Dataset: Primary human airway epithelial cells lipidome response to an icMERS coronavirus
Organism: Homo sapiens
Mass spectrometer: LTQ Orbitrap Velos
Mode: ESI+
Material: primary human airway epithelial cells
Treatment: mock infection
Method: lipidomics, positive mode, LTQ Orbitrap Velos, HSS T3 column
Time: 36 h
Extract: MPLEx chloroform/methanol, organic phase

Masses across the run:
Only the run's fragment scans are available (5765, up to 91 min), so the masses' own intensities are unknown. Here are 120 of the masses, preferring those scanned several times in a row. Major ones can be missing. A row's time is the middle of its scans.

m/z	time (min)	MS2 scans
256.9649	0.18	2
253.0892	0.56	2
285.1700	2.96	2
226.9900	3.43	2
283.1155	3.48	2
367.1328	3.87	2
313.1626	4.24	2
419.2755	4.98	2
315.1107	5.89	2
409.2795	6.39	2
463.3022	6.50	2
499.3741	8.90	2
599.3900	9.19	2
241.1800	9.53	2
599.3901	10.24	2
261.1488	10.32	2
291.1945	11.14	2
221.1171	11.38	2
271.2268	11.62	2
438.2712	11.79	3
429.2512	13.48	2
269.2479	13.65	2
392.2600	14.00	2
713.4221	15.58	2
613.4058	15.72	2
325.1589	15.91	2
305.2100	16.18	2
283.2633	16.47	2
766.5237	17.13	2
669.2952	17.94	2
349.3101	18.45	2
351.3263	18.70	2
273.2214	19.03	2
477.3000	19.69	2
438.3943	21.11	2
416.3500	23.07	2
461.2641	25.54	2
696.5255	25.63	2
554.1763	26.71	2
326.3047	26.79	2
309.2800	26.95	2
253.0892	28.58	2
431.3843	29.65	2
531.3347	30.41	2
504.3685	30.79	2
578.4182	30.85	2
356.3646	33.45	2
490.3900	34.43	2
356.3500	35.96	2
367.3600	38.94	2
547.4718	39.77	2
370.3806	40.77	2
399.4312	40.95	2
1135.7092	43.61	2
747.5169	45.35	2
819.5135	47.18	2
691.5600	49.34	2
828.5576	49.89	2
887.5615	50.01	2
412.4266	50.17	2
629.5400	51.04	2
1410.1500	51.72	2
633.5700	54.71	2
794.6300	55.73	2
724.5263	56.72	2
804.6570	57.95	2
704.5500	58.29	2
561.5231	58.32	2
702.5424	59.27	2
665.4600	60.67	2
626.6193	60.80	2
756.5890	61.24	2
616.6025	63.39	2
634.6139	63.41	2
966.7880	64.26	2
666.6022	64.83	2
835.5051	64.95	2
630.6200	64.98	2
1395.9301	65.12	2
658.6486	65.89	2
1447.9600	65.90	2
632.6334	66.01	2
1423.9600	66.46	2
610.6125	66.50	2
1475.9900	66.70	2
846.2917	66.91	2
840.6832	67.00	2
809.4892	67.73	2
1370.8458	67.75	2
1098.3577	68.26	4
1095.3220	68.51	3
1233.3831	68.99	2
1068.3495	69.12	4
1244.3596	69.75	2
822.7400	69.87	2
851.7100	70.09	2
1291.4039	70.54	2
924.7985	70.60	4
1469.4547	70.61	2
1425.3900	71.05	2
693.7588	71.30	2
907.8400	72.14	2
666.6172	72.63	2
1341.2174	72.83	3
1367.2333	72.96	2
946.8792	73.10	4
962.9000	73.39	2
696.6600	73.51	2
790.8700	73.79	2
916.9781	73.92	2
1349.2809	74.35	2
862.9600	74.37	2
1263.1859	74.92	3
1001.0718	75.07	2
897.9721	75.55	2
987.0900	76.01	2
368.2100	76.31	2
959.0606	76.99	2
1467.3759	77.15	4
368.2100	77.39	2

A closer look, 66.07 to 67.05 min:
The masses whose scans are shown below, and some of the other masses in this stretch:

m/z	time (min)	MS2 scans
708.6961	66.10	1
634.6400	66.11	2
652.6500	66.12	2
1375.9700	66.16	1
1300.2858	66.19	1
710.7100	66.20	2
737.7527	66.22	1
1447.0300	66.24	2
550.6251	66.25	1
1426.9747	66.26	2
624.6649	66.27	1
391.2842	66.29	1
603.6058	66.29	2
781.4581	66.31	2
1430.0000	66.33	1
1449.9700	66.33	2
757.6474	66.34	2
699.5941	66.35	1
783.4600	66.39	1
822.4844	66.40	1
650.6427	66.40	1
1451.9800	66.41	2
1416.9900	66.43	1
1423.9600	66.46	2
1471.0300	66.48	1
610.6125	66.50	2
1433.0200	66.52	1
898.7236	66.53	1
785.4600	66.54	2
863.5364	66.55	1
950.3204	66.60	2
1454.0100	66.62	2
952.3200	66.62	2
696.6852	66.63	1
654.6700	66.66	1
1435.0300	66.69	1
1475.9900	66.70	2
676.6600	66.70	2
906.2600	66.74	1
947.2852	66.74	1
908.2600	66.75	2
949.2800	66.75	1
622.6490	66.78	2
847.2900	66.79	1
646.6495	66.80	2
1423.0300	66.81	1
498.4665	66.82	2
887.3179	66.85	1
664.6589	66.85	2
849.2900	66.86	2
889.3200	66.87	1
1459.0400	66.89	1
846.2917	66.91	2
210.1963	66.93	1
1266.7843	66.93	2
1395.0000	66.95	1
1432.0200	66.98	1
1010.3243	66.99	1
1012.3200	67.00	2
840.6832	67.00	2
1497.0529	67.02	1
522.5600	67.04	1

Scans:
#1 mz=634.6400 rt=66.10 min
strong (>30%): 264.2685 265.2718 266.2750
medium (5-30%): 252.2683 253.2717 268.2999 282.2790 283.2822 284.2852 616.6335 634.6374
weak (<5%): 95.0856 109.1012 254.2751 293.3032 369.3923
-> Ion formula probably C42H82NO2+. The selected precursor is its M+2 isotope peak.

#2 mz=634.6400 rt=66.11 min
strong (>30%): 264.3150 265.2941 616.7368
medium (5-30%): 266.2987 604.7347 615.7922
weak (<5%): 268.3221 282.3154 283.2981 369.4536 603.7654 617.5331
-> Ion formula probably C42H82NO2+. The selected precursor is its M+2 isotope peak.

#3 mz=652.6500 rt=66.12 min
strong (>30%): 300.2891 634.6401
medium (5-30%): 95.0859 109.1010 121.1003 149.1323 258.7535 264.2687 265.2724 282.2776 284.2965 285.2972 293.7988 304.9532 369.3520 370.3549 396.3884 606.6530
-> Mass differences fit H2O to 634.6401. Fragments with one fitting formula: 149.1323 C11H17+, 109.1010 C8H13+, 95.0859 C7H11+.

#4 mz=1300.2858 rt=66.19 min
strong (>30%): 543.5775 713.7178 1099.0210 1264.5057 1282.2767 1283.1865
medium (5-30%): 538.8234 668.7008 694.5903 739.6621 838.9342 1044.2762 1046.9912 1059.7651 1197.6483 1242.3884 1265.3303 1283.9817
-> Ion formula probably C84H167N2O6+. Another ion of the same compound would help confirm this. Some main peaks are unassigned, so the spectrum may be mixed.

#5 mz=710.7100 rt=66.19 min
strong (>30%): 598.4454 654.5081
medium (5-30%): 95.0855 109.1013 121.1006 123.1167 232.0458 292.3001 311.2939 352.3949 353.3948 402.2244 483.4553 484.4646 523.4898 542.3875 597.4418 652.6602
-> Fragments with one fitting formula: 123.1167 C9H15+, 109.1013 C8H13+, 95.0855 C7H11+.

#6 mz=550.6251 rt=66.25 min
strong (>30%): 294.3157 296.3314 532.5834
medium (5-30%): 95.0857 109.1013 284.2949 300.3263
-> Fragments with one fitting formula: 109.1013 C8H13+, 95.0857 C7H11+.

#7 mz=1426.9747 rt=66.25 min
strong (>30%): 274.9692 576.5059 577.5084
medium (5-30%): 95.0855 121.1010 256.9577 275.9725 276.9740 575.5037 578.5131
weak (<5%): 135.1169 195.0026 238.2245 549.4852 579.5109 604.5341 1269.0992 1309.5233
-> Ion formula probably C77H144NaO17P2+. The selected precursor is its M+1 isotope peak.

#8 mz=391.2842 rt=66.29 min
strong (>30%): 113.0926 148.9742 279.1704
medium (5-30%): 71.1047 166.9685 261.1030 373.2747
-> Ion formula probably C24H39O4+. Some main peaks are unassigned, so the spectrum may be mixed.

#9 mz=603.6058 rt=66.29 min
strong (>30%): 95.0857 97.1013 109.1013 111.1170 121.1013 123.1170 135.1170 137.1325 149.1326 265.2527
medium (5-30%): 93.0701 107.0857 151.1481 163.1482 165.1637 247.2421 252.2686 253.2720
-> Ranked ion formulas (unconfirmed): C41H79O2+ 0.70. Assuming C41H79O2+: assigned ions: 265.2527 C18H33O+, 247.2421 C18H31+, 165.1637 C12H21+, 163.1482 C12H19+, 151.1481 C11H19+, 149.1326 C11H17+, 137.1325 C10H17+, 135.1170 C10H15+, 123.1170 C9H15+, 121.1013 C9H13+, 111.1170 C8H15+, 109.1013 C8H13+, 107.0857 C8H11+, 97.1013 C7H13+, 95.0857 C7H11+, 93.0701 C7H9+.

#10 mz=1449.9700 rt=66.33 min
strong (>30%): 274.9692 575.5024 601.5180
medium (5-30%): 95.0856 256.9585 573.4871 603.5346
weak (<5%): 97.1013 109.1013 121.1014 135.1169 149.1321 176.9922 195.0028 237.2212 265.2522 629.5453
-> Ion formula probably C79H144NaO17P2+.
Fragment ions: 95.0856 C7H11+; 256.9585 C3H8NaO8P2+; 274.9692 C3H10NaO9P2+

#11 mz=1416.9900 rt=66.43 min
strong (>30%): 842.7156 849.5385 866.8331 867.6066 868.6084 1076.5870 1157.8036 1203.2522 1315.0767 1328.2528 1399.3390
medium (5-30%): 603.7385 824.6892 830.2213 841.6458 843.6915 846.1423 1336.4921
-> Ion formula probably C77H144NO17P2+. Some main peaks are unassigned, so the spectrum may be mixed.

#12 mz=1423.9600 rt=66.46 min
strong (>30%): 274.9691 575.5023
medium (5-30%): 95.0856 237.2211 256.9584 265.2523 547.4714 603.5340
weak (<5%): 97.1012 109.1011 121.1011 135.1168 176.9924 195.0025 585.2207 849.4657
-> A weak lead: CL 68:4, C77H142O17P2, [M+Na]+.
Fragment ions: 95.0856 C7H11+; 121.1011 C9H13+; 135.1168 C10H15+; 237.2211 C16H29O+; 256.9584 C3H8NaO8P2+; 265.2523 C18H33O+

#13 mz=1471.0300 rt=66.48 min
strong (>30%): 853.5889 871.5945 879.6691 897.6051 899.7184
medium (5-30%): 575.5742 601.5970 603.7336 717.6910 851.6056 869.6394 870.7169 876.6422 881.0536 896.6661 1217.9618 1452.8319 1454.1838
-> Ion formula probably C81H148NO17P2+. The selected precursor is its M+2 isotope peak.

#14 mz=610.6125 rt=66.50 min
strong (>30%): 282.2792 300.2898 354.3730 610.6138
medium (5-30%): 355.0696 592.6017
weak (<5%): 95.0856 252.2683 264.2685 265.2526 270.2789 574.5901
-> [M+H]+ of Cer 39:0;O2, C39H79NO3.
Fragment ions: 270.2789 C17H36NO+; 282.2792 C18H36NO+; 300.2898 C18H38NO2+; 354.3730 C23H48NO+; 592.6017 C39H78NO2+; 610.6138 C39H80NO3+ precursor

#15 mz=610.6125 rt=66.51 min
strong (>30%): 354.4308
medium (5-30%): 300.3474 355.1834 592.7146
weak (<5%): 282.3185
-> Composition C39H80NO3+; not identified further. This scan alone may not settle the call.

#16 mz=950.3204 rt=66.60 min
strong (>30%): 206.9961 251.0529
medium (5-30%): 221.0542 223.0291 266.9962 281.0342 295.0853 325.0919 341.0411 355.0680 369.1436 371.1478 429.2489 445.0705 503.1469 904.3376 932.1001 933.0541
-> Likely siloxane background ion. This scan alone may not settle the call.

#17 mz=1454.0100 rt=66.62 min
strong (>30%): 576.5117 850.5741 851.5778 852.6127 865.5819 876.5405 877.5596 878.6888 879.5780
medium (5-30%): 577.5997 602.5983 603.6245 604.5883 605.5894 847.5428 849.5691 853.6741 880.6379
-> Ion formula probably C81H147O17P2+. Another ion of the same compound would help confirm this. Some main peaks are unassigned, so the spectrum may be mixed.

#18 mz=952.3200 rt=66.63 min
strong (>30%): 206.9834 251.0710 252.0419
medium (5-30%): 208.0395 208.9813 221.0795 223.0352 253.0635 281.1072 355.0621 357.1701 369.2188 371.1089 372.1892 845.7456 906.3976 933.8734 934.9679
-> Likely siloxane background ion. This scan alone may not settle the call.

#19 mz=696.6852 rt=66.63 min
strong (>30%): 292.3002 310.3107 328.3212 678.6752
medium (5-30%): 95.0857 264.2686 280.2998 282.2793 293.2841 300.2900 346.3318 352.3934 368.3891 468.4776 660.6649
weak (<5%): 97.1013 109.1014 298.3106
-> A weak lead: Cer 44:0;O3, C44H89NO4, [M+H]+.
Fragment ions: 95.0857 C7H11+; 109.1014 C8H13+; 264.2686 C18H34N+; 280.2998 C19H38N+; 282.2793 C18H36NO+; 292.3002 C20H38N+; 293.2841 C20H37O+; 300.2900 C18H38NO2+; 310.3107 C20H40NO+; 328.3212 C20H42NO2+; 346.3318 C20H44NO3+; 352.3934 C24H50N+; 368.3891 C24H50NO+; 468.4776 C30H62NO2+; 660.6649 C44H86NO2+; 678.6752 C44H88NO3+

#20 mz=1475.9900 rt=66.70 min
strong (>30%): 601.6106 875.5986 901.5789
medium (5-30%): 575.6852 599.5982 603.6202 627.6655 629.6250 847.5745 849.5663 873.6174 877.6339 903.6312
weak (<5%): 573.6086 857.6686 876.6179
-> Ion formula probably C81H146NaO17P2+. This scan alone may not settle the call. Some main peaks are unassigned, so the spectrum may be mixed.

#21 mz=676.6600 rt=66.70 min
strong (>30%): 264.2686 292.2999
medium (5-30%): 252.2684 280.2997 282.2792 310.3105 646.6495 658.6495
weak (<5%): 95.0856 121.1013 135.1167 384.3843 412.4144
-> Lipid: Cer 44:2;O2 (C44H85NO3, [M+H]+).
Fragment ions: 252.2684 C17H34N+; 264.2686 C18H34N+; 280.2997 C19H38N+; 282.2792 C18H36NO+; 292.2999 C20H38N+; 310.3105 C20H40NO+; 646.6495 C43H84NO2+; 658.6495 C44H84NO2+

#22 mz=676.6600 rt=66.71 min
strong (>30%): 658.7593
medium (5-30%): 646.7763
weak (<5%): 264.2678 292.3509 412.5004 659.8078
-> Likely inorganic or metal-containing ion.

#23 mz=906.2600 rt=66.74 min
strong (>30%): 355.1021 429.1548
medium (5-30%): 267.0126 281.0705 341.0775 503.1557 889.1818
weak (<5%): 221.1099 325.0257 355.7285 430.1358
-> Likely siloxane background ion. This scan alone may not settle the call.

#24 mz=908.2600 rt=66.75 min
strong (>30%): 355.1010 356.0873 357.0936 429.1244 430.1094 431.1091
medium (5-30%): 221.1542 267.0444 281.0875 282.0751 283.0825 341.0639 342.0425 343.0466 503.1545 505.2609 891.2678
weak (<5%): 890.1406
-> Likely siloxane background ion. This scan alone may not settle the call.

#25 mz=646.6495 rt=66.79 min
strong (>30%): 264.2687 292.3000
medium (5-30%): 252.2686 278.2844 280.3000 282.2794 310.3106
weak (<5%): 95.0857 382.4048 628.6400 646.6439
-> Ion formula probably C43H84NO2+.
Fragment ions: 252.2686 C17H34N+; 264.2687 C18H34N+; 278.2844 C19H36N+; 280.3000 C19H38N+; 282.2794 C18H36NO+; 292.3000 C20H38N+; 310.3106 C20H40NO+; 646.6439 C43H84NO2+ precursor

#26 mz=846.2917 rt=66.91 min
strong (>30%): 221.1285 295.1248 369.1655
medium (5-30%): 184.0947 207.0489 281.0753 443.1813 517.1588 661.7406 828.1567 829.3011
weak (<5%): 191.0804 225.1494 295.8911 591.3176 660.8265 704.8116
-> Likely siloxane background ion. This scan alone may not settle the call.

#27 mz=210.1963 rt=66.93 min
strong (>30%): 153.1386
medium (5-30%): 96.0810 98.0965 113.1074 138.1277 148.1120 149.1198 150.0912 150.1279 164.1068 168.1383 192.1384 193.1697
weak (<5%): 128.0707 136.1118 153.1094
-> Likely formula C12H23N3 ([M+H]+, ion C12H24N3+).
Fragment ions: 96.0810 C6H10N+; 98.0965 C6H12N+; 113.1074 C6H13N2+; 138.1277 C9H16N+; 150.1279 C10H16N+; 153.1386 C9H17N2+; 193.1697 C12H21N2+

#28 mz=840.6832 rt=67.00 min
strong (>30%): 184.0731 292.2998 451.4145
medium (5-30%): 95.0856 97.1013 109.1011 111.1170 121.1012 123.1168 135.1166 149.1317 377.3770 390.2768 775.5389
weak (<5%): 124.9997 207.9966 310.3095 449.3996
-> Composition C49H95NO7P+; not identified further. Likely class: Glycerophospholipids.
Fragment ions: 95.0856 C7H11+; 97.1013 C7H13+; 109.1011 C8H13+; 111.1170 C8H15+; 121.1012 C9H13+; 123.1168 C9H15+; 135.1166 C10H15+; 149.1317 C11H17+; 184.0731 C5H15NO4P+; 292.2998 C20H38N+; 310.3095 C20H40NO+; 377.3770 C26H49O+; 451.4145 C29H55O3+

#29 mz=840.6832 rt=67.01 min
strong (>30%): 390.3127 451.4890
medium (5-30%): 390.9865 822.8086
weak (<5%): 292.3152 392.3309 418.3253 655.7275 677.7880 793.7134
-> A weak lead: PE O-44:3, C49H94NO7P, [M+H]+. This scan alone may not settle the call.
Fragment ions: 451.4890 C31H63O+

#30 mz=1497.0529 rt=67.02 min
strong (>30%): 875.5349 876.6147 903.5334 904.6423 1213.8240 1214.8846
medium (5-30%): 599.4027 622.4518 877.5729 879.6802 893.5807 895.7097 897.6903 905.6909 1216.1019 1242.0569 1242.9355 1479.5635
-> Ion formula probably C83H152NO17P2+. Some main peaks are unassigned, so the spectrum may be mixed.

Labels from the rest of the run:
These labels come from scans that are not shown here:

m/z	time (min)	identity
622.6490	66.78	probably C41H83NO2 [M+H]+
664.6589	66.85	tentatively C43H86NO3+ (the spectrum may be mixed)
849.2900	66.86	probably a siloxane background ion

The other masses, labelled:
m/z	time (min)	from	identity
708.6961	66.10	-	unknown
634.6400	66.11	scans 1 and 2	perhaps an isotope peak of C42H82NO2+
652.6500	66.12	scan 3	unknown
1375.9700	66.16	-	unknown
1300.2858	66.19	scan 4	tentatively C84H167N2O6+ (the spectrum may be mixed)
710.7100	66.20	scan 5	unknown
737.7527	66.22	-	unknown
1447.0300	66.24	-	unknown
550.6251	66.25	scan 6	unknown
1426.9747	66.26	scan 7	perhaps an isotope peak of C77H144NaO17P2+
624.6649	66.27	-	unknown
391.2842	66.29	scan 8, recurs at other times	tentatively C24H39O4+ (the spectrum may be mixed) (perhaps background, or a peak's tail)
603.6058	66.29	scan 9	unknown
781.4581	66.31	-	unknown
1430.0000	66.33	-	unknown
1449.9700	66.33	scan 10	tentatively C79H144NaO17P2+
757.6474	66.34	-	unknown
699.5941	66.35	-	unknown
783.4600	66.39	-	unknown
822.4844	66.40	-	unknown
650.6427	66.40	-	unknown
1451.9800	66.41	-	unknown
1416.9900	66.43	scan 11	tentatively C77H144NO17P2+ (the spectrum may be mixed)
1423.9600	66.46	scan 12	tentatively CL 68:4, C77H142O17P2 [M+Na]+
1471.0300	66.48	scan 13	perhaps an isotope peak of C81H148NO17P2+
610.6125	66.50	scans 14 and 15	Cer 39:0;O2, C39H79NO3 [M+H]+
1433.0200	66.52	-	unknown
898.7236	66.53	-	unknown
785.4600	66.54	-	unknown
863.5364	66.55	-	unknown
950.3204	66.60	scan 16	probably a siloxane background ion
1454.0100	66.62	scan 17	tentatively C81H147O17P2+ (the spectrum may be mixed)
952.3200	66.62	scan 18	probably a siloxane background ion
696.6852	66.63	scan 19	tentatively Cer 44:0;O3, C44H89NO4 [M+H]+
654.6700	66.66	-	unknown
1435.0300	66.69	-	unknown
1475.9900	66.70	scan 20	tentatively C81H146NaO17P2+ (the spectrum may be mixed)
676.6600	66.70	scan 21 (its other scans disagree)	Cer 44:2;O2, C44H85NO3 [M+H]+
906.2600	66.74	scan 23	probably a siloxane background ion
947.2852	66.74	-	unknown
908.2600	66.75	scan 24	probably a siloxane background ion
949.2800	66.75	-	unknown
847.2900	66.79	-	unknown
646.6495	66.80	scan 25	tentatively C43H84NO2+
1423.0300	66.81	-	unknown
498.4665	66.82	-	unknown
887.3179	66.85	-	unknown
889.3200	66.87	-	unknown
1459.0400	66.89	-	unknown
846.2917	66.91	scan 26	probably a siloxane background ion
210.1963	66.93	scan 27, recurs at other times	probably C12H23N3 [M+H]+ (perhaps background, or a peak's tail)
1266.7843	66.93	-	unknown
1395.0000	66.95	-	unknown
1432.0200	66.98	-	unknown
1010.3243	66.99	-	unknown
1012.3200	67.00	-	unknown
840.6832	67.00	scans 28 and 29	tentatively PE O-44:3, C49H94NO7P [M+H]+
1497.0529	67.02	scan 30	tentatively C83H152NO17P2+ (the spectrum may be mixed)
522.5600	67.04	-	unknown